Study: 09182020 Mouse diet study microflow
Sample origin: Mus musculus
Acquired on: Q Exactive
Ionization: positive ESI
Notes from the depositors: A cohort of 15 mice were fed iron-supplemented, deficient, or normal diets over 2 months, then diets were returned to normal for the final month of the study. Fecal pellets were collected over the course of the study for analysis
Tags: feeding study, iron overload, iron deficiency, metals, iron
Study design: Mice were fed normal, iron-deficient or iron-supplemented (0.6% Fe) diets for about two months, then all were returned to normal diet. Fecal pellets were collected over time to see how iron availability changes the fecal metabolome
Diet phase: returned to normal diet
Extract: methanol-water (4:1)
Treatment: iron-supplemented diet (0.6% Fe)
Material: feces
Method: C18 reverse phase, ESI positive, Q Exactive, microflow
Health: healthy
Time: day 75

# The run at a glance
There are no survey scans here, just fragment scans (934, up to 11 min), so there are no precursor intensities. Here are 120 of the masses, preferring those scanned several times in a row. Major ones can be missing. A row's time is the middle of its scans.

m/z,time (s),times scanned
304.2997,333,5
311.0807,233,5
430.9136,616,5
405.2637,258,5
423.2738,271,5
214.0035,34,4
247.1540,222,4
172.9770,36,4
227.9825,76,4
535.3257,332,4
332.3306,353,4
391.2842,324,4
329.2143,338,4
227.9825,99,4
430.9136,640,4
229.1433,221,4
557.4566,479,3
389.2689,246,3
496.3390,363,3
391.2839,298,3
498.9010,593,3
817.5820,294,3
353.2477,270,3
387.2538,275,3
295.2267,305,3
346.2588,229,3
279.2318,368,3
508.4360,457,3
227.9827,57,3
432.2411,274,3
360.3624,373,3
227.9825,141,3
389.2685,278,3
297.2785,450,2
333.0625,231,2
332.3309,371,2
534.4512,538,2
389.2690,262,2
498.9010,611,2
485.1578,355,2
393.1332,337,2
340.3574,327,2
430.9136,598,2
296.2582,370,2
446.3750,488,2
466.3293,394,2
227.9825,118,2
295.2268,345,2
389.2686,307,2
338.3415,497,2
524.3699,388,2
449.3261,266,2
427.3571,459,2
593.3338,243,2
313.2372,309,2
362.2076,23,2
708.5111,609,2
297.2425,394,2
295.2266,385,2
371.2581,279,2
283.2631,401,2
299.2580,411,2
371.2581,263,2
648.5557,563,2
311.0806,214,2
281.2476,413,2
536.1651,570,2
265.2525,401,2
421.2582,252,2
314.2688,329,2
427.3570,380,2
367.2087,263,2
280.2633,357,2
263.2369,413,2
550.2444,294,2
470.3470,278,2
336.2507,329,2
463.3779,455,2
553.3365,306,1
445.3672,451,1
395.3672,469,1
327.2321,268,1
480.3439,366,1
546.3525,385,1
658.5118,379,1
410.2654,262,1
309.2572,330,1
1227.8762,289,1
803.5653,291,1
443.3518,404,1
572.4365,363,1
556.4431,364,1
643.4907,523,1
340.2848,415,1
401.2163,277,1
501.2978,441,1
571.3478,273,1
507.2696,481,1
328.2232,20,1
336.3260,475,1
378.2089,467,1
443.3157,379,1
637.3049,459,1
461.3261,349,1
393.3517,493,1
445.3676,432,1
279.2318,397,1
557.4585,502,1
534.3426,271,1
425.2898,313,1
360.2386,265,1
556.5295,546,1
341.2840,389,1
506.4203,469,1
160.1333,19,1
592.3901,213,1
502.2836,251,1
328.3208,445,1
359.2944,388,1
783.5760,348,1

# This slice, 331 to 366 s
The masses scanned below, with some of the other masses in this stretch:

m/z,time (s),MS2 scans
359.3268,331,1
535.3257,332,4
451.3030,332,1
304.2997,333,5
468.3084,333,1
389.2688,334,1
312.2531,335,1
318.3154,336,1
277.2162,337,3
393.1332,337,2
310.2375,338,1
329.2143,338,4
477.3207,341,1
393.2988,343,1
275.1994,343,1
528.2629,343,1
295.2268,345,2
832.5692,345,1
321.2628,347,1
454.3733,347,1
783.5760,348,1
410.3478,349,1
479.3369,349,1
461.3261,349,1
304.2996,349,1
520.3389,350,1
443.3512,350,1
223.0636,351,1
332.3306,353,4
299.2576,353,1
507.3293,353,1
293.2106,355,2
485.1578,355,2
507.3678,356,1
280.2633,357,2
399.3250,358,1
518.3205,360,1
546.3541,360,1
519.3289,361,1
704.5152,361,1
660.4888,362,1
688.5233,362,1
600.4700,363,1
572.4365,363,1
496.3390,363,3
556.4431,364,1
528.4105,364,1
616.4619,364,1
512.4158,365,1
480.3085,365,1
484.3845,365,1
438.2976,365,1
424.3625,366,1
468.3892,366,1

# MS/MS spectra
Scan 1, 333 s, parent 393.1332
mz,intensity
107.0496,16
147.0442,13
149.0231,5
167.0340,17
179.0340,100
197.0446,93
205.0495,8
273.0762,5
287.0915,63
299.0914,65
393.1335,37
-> Ion C23H21O6+, likely [M+H]+ of C23H20O6; structure open. (p = 1.00). Class: Diarylheptanoids.
Chance of each structure for C23H20O6 [M+H]+:
  COc1cc(O)c(Cc2ccccc2O)c(O)c1C(=O)C=Cc1ccc(O)cc1 0.17
  methylphelligrin A, COc1cc2c(c(O)c1Cc1ccccc1O)C(=O)CC(c1ccc(O)cc1)O2 0.14
  Methylphelligrin B, COc1cc(O)c2c(c1Cc1ccccc1O)OC(c1ccc(O)cc1)CC2=O 0.11
  COc1cc(O)c(Cc2ccccc2O)c2c1C(=O)CC(c1ccc(O)cc1)O2 (in silico) 0.10
  other 0.48
Peak formulas, by exact mass:
  107.0496 C7H7O+
  147.0442 C9H7O2+
  149.0231 C8H5O3+
  167.0340 C8H7O4+
  179.0340 C9H7O4+
  197.0446 C9H9O5+
  205.0495 C11H9O4+
  273.0762 C15H13O5+
  287.0915 C16H15O5+
  299.0914 C17H15O5+ loss of C6H6O
  393.1335 C23H21O6+ precursor

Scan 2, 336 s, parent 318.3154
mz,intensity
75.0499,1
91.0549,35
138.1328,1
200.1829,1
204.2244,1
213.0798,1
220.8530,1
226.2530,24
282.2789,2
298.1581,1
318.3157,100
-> The ion is C22H40N+. (p = 1.00).
Peak formulas, by exact mass:
  91.0549 C7H7+
  226.2530 C15H32N+ loss of C7H8
  318.3157 C22H40N+ precursor

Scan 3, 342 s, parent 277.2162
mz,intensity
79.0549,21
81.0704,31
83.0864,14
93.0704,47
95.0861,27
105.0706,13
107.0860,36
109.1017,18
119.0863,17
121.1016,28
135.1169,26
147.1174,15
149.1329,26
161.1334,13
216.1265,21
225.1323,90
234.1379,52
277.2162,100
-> The ion is C18H29O2+. (p = 1.00).
Peak formulas, by exact mass:
  79.0549 C6H7+
  81.0704 C6H9+
  83.0864 C6H11+
  93.0704 C7H9+
  95.0861 C7H11+
  105.0706 C8H9+
  107.0860 C8H11+
  109.1017 C8H13+
  119.0863 C9H11+
  135.1169 C10H15+
  147.1174 C11H15+
  149.1329 C11H17+
  161.1334 C12H17+
  277.2162 C18H29O2+ precursor

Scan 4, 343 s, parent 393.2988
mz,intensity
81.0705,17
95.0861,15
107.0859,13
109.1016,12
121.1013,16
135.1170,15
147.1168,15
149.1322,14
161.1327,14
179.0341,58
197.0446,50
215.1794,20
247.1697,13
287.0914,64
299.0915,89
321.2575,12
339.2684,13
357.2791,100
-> [M+H]+ of C24H40O4; probably Deoxycholic acid, CC(CCC(=O)O)C1CCC2C3CCC4CC(O)CCC4(C)C3CC(O)C12C or a near isomer. (p = 0.84). Class: Steroids and steroid derivatives.
Chance of each structure for C24H40O4 [M+H]+:
  Deoxycholic acid, CC(CCC(=O)O)C1CCC2C3CCC4CC(O)CCC4(C)C3CC(O)C12C 0.31
  Hyodeoxycholic acid, CC(CCC(=O)O)C1CCC2C3CC(O)C4CC(O)CCC4(C)C3CCC12C 0.14
  11beta,12beta-Dihydroxy-5beta-cholan-24-oic Acid, CC(CCC(=O)O)C1CCC2C3CCC4CCCCC4(C)C3C(O)C(O)C12C 0.07
  CC(CCC(=O)O)C1CCC2C1C(C)CC1C2C(O)CC2CC(O)CCC21C 0.06
  CC(CCC(=O)O)C1CCC2C3CCC4CC(O)CCC4(C)C3C(O)CC12C 0.06
  other 0.36
Peak formulas, by exact mass:
  81.0705 C6H9+
  95.0861 C7H11+
  107.0859 C8H11+
  109.1016 C8H13+
  135.1170 C10H15+
  147.1168 C11H15+
  149.1322 C11H17+
  161.1327 C12H17+
  215.1794 C16H23+
  247.1697 C16H23O2+
  321.2575 C24H33+
  339.2684 C24H35O+ loss of 3 H2O
  357.2791 C24H37O2+ loss of 2 H2O

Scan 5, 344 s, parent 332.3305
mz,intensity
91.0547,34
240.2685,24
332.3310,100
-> [M]+ of C23H42N: Benzyl-dimethyl-tetradecylammonium, CCCCCCCCCCCCCC[N+](C)(C)Cc1ccccc1, or an isomer much like it. (p = 0.97). Class: Benzene and substituted derivatives.
Peak formulas, by exact mass:
  91.0547 C7H7+
  240.2685 C16H34N+ loss of C7H8
  332.3310 C23H42N+ precursor

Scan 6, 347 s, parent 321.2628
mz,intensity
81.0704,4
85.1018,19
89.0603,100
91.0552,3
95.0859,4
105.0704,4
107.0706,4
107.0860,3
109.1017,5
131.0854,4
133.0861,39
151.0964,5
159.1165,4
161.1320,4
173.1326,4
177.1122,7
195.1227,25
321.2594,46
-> Ion C17H37O5+, likely [M+H]+ of C17H36O5; structure open. (p = 0.97).
Chance of each structure for C17H36O5 [M+H]+:
  2-[2-[2-(2-nonoxyethoxy)ethoxy]ethoxy]ethanol, CCCCCCCCCOCCOCCOCCOCCO 0.49
  2-[2-[2-[2-(7-methyloctoxy)ethoxy]ethoxy]ethoxy]ethanol, CC(C)CCCCCCOCCOCCOCCOCCO 0.04
  2-[2-[2-[2-(2-methyloctoxy)ethoxy]ethoxy]ethoxy]ethanol, CCCCCCC(C)COCCOCCOCCOCCO 0.04
  2-[2-[2-[2-(3-methyloctoxy)ethoxy]ethoxy]ethoxy]ethanol, CCCCCC(C)CCOCCOCCOCCOCCO 0.04
  2-[2-[2-[2-(6-methyloctoxy)ethoxy]ethoxy]ethoxy]ethanol, CCC(C)CCCCCOCCOCCOCCOCCO 0.03
  other 0.36
Peak formulas, by exact mass:
  81.0704 C6H9+
  85.1018 C6H13+
  105.0704 C8H9+
  109.1017 C8H13+
  151.0964 C6H15O4+
  159.1165 C12H15+
  173.1326 C13H17+
  195.1227 C8H19O5+

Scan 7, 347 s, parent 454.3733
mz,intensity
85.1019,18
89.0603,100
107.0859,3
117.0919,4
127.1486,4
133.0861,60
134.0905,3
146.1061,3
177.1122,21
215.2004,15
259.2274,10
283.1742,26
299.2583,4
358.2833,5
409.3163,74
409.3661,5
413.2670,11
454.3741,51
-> Losses from the precursor: C2H7N to 409.3163. By mass alone: 133.0861 C6H13O3+, 89.0603 C4H9O2+, 85.1019 C6H13+. Commonly read as 133.0861 (polyethylene glycol unit), 89.0603 (polyethylene glycol unit), though other structures fit. Formula: undetermined. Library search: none.

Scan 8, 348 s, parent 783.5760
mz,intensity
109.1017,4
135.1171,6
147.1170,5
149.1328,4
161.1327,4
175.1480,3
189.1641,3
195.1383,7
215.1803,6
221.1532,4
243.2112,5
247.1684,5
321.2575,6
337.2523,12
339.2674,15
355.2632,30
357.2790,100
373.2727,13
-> Best ion formula, uncertain: C48H79O8+. (p = 0.58).
Chance of each structure for C48H78O8 [M+H]+:
  CC(CCC(=O)O)C1CCC2C3C(O)CC4CC(OC(=O)CCC(C)C5CCC6C7C(O)CC8CC(O)CCC8(C)C7CC(O)C56C)CCC4(C)C3CCC12C 0.08
  CC(CCC(=O)OC1CCC2(C)C(C1)CC(O)C1C2CC(O)C2(C)C(C(C)CCC(=O)O)CCC12)C1CCC2C3CCC4CC(O)CCC4(C)C3CC(O)C12C 0.03
  other 0.89
Peak formulas, by exact mass:
  135.1171 C10H15+
  147.1170 C11H15+
  161.1327 C12H17+
  195.1383 C12H19O2+
  215.1803 C16H23+
  221.1532 C14H21O2+
  243.2112 C18H27+
  321.2575 C24H33+
  337.2523 C24H33O+
  355.2632 C24H35O2+
  357.2790 C24H37O2+

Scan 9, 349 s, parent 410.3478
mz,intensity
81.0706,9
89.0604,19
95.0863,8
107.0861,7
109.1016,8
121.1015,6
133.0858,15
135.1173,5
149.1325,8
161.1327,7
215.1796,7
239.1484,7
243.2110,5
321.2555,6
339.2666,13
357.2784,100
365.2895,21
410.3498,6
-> By mass alone: 161.1327 C12H17+, 149.1325 C11H17+, 135.1173 C10H15+, 133.0858 C6H13O3+, 109.1016 C8H13+, 107.0861 C8H11+, 95.0863 C7H11+, 89.0604 C4H9O2+, 81.0706 C6H9+. Commonly read as 133.0858 (polyethylene glycol unit), 89.0604 (polyethylene glycol unit), though other structures fit. Formula: undetermined. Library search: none.

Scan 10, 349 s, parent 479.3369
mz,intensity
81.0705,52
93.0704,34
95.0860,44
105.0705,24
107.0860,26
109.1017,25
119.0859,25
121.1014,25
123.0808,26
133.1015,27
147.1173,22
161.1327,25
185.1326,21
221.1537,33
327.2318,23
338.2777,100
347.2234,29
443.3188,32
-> Best ion formula, uncertain: C28H47O6+. This ion alone may not settle the call. (p = 0.83).
Peak formulas, by exact mass:
  81.0705 C6H9+
  93.0704 C7H9+
  95.0860 C7H11+
  105.0705 C8H9+
  107.0860 C8H11+
  109.1017 C8H13+
  119.0859 C9H11+
  123.0808 C8H11O+
  133.1015 C10H13+
  147.1173 C11H15+
  161.1327 C12H17+
  185.1326 C14H17+
  221.1537 C14H21O2+
  347.2234 C21H31O4+

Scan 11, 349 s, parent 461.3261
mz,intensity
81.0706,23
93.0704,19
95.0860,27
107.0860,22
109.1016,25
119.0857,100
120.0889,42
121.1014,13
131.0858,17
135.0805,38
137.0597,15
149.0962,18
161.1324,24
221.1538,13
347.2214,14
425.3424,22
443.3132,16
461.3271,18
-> The ion is C28H45O5+. (p = 0.96).
Peak formulas, by exact mass:
  81.0706 C6H9+
  93.0704 C7H9+
  95.0860 C7H11+
  107.0860 C8H11+
  109.1016 C8H13+
  119.0857 C9H11+
  131.0858 C10H11+
  135.0805 C9H11O+
  137.0597 C8H9O2+
  149.0962 C10H13O+
  161.1324 C12H17+
  221.1538 C14H21O2+
  347.2214 C21H31O4+
  461.3271 C28H45O5+ precursor

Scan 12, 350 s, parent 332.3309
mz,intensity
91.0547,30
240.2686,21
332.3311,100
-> [M]+ of C23H42N: Benzyl-dimethyl-tetradecylammonium, CCCCCCCCCCCCCC[N+](C)(C)Cc1ccccc1, or an isomer much like it. (p = 0.97).
Peak formulas, by exact mass:
  91.0547 C7H7+
  240.2686 C16H34N+ loss of C7H8
  332.3311 C23H42N+ precursor

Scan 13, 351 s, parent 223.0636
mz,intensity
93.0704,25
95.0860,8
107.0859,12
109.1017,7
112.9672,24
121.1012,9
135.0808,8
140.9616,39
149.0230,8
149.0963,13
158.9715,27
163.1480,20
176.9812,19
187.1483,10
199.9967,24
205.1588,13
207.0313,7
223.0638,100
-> By mass alone: 135.0808 C9H11O+, 107.0859 C8H11+, 95.0860 C7H11+, 93.0704 C7H9+. Formula: undetermined. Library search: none.

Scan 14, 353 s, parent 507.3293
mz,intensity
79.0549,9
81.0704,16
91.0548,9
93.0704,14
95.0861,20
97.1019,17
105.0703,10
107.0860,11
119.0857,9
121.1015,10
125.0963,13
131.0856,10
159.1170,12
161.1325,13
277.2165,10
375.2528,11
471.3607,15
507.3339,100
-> By mass alone: 161.1325 C12H17+, 159.1170 C12H15+, 131.0856 C10H11+, 125.0963 C8H13O+, 119.0857 C9H11+, 107.0860 C8H11+, 105.0703 C8H9+, 97.1019 C7H13+, 95.0861 C7H11+, 93.0704 C7H9+, 91.0548 C7H7+, 81.0704 C6H9+, 79.0549 C6H7+. Commonly read as 91.0548 (benzyl or tropylium), though other structures fit. Formula: undetermined. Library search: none.

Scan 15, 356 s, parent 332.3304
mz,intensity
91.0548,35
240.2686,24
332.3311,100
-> [M]+ of C23H42N: Benzyl-dimethyl-tetradecylammonium, CCCCCCCCCCCCCC[N+](C)(C)Cc1ccccc1, or an isomer much like it. (p = 0.97). Class: Benzene and substituted derivatives.
Peak formulas, by exact mass:
  91.0548 C7H7+
  240.2686 C16H34N+ loss of C7H8
  332.3311 C23H42N+ precursor

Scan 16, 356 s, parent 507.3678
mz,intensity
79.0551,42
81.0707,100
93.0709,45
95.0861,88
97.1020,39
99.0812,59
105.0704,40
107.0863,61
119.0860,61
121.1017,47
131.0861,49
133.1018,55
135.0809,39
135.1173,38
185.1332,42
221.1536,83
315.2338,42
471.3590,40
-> The ion is C30H51O6+. (p = 0.99).
Peak formulas, by exact mass:
  79.0551 C6H7+
  81.0707 C6H9+
  93.0709 C7H9+
  95.0861 C7H11+
  97.1020 C7H13+
  99.0812 C6H11O+
  105.0704 C8H9+
  107.0863 C8H11+
  119.0860 C9H11+
  131.0861 C10H11+
  133.1018 C10H13+
  135.0809 C9H11O+
  135.1173 C10H15+
  185.1332 C14H17+
  221.1536 C14H21O2+

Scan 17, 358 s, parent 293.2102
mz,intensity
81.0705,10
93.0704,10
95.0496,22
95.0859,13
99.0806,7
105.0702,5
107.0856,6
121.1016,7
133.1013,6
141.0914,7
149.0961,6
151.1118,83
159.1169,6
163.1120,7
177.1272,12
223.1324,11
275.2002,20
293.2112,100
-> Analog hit: FA 18:3;O | [M+H-H2O]+ | delta +15.9949 | +O. 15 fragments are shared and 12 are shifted. That gives C18H29O3+. The formula is firmer than the structure.
Peak formulas, by exact mass:
  81.0705 C6H9+
  93.0704 C7H9+
  95.0496 C6H7O+
  95.0859 C7H11+
  99.0806 C6H11O+
  105.0702 C8H9+
  107.0856 C8H11+
  133.1013 C10H13+
  149.0961 C10H13O+
  151.1118 C10H15O+
  159.1169 C12H15+
  163.1120 C11H15O+
  177.1272 C12H17O+
  223.1324 C13H19O3+ loss of C5H10
  275.2002 C18H27O2+ loss of H2O
  293.2112 C18H29O3+ precursor

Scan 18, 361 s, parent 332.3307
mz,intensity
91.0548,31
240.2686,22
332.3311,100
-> [M]+ of C23H42N: Benzyl-dimethyl-tetradecylammonium, CCCCCCCCCCCCCC[N+](C)(C)Cc1ccccc1, or an isomer much like it. (p = 0.97). Class: Benzene and substituted derivatives.
Peak formulas, by exact mass:
  91.0548 C7H7+
  240.2686 C16H34N+ loss of C7H8
  332.3311 C23H42N+ precursor

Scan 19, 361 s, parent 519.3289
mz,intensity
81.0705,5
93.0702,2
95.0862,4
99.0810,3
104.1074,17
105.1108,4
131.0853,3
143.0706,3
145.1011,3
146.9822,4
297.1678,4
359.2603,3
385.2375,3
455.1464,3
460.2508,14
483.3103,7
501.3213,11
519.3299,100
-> Losses from the precursor: 2 H2O to 483.3103. By mass alone: 145.1011 C11H13+, 143.0706 C7H11O3+, 131.0853 C10H11+, 104.1074 C5H14NO+, 99.0810 C6H11O+, 95.0862 C7H11+, 93.0702 C7H9+, 81.0705 C6H9+. Commonly read as 104.1074 (choline), though other structures fit. Formula: undetermined. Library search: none.

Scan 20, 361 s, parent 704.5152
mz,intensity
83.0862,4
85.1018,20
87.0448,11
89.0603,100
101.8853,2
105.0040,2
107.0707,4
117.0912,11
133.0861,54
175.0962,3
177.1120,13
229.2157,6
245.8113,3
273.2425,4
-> [M+NH4]+ of C34H70O13; a weak lead is CCCCCCCCCCOCCOCCOCCOCCOCCOCCOCCOCCOCCOCCOCCOCCO or something close to it. (p = 0.54).
Peak formulas, by exact mass:
  83.0862 C6H11+
  85.1018 C6H13+
  87.0448 C4H7O2+
  89.0603 C4H9O2+
  117.0912 C6H13O2+
  133.0861 C6H13O3+
  177.1120 C8H17O4+
  229.2157 C14H29O2+

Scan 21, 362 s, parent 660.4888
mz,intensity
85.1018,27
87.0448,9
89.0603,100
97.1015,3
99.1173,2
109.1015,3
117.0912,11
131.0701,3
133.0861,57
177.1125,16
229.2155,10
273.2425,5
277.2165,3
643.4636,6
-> [M+NH4]+ of C32H66O12; a weak lead is CCCCCCCCCCOCCOCCOCCOCCOCCOCCOCCOCCOCCOCCOCCO or something close to it. (p = 0.59).
Peak formulas, by exact mass:
  85.1018 C6H13+
  87.0448 C4H7O2+
  89.0603 C4H9O2+
  117.0912 C6H13O2+
  133.0861 C6H13O3+
  177.1125 C8H17O4+
  273.2425 C16H33O3+
  643.4636 C32H67O12+ loss of NH3

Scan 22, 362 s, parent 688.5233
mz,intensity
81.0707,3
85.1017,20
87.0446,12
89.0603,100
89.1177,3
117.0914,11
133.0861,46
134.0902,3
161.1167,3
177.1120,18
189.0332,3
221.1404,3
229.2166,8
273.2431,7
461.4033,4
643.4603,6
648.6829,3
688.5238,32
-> Ion C34H74NO12+, likely [M+NH4]+ of C34H70O12; structure open. (p = 0.95). Class: Organooxygen compounds.
Chance of each structure for C34H70O12 [M+NH4]+:
  CCCCCCCCCCCCOCCOCCOCCOCCOCCOCCOCCOCCOCCOCCOCCO 0.46
  CCCCCCCCCCOCC(C)OCC(C)OCCOCCOCCOCCOCCOCCOCCOCCOCCO (in silico) 0.06
  other 0.48
Peak formulas, by exact mass:
  85.1017 C6H13+
  87.0446 C4H7O2+
  89.0603 C4H9O2+
  117.0914 C6H13O2+
  133.0861 C6H13O3+
  177.1120 C8H17O4+
  229.2166 C14H29O2+
  273.2431 C16H33O3+
  688.5238 C34H74NO12+ precursor

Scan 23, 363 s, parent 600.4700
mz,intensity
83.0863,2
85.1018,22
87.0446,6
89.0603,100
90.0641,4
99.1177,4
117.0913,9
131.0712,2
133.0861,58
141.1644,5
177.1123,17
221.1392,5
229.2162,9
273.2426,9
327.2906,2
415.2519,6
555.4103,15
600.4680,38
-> Ion C30H66NO10+, likely [M+NH4]+ of C30H62O10; structure open. (p = 0.95).
Chance of each structure for C30H62O10 [M+NH4]+:
  CCCCCCCCCCOCC(C)OCC(C)OCCOCCOCCOCCOCCOCCOCCO 0.51
  Polidocanol, CCCCCCCCCCCCOCCOCCOCCOCCOCCOCCOCCOCCOCCO 0.03
  other 0.46
Peak formulas, by exact mass:
  85.1018 C6H13+
  87.0446 C4H7O2+
  89.0603 C4H9O2+
  117.0913 C6H13O2+
  133.0861 C6H13O3+
  141.1644 C10H21+
  177.1123 C8H17O4+
  221.1392 C10H21O5+
  229.2162 C14H29O2+
  273.2426 C16H33O3+
  555.4103 C28H59O10+ loss of C2H7N
  600.4680 C30H66NO10+ precursor

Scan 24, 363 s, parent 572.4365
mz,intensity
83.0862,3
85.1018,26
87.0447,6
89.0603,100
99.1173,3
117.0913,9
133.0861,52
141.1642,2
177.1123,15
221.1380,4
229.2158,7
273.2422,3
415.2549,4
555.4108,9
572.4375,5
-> [M+NH4]+ of C28H58O10; a weak lead is CCCCCCCCCCOCCOCCOCCOCCOCCOCCOCCOCCOCCO or something close to it. (p = 0.52).
Peak formulas, by exact mass:
  85.1018 C6H13+
  87.0447 C4H7O2+
  89.0603 C4H9O2+
  117.0913 C6H13O2+
  133.0861 C6H13O3+
  177.1123 C8H17O4+
  229.2158 C14H29O2+
  555.4108 C28H59O10+ loss of NH3
  572.4375 C28H62NO10+ precursor

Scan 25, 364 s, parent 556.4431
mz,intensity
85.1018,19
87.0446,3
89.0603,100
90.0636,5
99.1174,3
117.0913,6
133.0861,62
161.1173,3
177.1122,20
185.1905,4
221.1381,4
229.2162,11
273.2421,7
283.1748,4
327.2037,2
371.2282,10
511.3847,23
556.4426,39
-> [M+NH4]+ of C28H58O9; a weak lead is Octaethylene glycol monododecyl ether, CCCCCCCCCCCCOCCOCCOCCOCCOCCOCCOCCOCCO or something close to it. (p = 0.56). Class: Organooxygen compounds.
Peak formulas, by exact mass:
  85.1018 C6H13+
  89.0603 C4H9O2+
  117.0913 C6H13O2+
  133.0861 C6H13O3+
  177.1122 C8H17O4+
  229.2162 C14H29O2+
  273.2421 C16H33O3+
  371.2282 C16H35O9+
  511.3847 C26H55O9+ loss of C2H7N
  556.4426 C28H62NO9+ precursor

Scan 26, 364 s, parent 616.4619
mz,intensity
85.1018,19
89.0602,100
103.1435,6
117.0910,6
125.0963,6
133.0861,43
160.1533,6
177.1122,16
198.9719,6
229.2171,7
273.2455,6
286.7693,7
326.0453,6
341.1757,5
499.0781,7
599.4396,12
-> [M+NH4]+ of C30H62O11; a weak lead is CCCCCCCCCCOCCOCCOCCOCCOCCOCCOCCOCCOCCOCCO or something close to it. (p = 0.59).
Peak formulas, by exact mass:
  85.1018 C6H13+
  89.0602 C4H9O2+
  117.0910 C6H13O2+
  125.0963 C8H13O+
  133.0861 C6H13O3+
  177.1122 C8H17O4+
  229.2171 C14H29O2+
  599.4396 C30H63O11+ loss of NH3

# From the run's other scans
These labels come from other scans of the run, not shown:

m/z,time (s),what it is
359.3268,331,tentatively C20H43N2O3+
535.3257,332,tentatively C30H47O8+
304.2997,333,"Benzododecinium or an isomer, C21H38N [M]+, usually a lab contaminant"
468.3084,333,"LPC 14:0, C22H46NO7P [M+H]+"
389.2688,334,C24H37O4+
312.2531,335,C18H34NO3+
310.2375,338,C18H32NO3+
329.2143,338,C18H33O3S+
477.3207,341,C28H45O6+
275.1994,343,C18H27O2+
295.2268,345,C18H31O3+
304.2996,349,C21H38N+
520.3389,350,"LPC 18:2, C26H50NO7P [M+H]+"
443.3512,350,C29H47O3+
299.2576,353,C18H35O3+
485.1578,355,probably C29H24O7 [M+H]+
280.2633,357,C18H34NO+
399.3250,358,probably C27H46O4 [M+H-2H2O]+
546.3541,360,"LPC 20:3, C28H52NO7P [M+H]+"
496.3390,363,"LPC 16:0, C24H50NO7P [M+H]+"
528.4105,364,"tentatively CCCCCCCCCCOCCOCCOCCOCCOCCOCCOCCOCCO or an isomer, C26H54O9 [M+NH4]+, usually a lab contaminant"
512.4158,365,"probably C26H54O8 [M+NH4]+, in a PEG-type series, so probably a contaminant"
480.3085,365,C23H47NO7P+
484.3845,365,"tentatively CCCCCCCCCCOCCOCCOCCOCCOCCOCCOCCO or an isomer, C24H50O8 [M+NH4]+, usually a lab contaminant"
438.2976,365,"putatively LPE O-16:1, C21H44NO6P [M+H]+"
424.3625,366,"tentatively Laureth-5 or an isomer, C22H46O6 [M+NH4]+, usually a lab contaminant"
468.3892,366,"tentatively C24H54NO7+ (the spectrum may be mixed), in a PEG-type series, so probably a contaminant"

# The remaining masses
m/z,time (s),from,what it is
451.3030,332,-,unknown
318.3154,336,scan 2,C22H40N+
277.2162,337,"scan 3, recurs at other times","C18H29O2+ (perhaps background, or a peak's tail)"
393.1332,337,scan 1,probably C23H20O6 [M+H]+
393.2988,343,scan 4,"likely Deoxycholic acid or an isomer, C24H40O4 [M+H]+"
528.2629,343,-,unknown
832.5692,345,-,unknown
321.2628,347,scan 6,probably C17H36O5 [M+H]+
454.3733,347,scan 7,unknown
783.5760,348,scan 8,tentatively C48H79O8+
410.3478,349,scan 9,unknown
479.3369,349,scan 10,tentatively C28H47O6+
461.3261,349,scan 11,C28H45O5+
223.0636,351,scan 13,unknown
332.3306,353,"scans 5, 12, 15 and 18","Benzyl-dimethyl-tetradecylammonium or an isomer, C23H42N [M]+, usually a lab contaminant"
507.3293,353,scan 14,unknown
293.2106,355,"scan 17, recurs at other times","C18H29O3+ (perhaps background, or a peak's tail)"
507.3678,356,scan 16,C30H51O6+
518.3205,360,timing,probably [M+Na]+ of the molecule that gives 496.3390 (LPC 16:0)
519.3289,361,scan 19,unknown
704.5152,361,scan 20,"tentatively CCCCCCCCCCOCCOCCOCCOCCOCCOCCOCCOCCOCCOCCOCCOCCO or an isomer, C34H70O13 [M+NH4]+, usually a lab contaminant"
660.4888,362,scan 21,"tentatively CCCCCCCCCCOCCOCCOCCOCCOCCOCCOCCOCCOCCOCCOCCO or an isomer, C32H66O12 [M+NH4]+, usually a lab contaminant"
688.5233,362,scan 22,probably C34H70O12 [M+NH4]+
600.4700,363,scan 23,"probably C30H62O10 [M+NH4]+, in a PEG-type series, so probably a contaminant"
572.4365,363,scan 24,"tentatively CCCCCCCCCCOCCOCCOCCOCCOCCOCCOCCOCCOCCO or an isomer, C28H58O10 [M+NH4]+, usually a lab contaminant"
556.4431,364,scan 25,"tentatively Octaethylene glycol monododecyl ether or an isomer, C28H58O9 [M+NH4]+, usually a lab contaminant"
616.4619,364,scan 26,"tentatively CCCCCCCCCCOCCOCCOCCOCCOCCOCCOCCOCCOCCOCCO or an isomer, C30H62O11 [M+NH4]+, usually a lab contaminant"

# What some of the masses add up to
- At 363 s, 2 masses probably come from one molecule, LPC 16:0 (C24H50NO7P): 496.3390 [M+H]+ and 518.3205 [M+Na]+.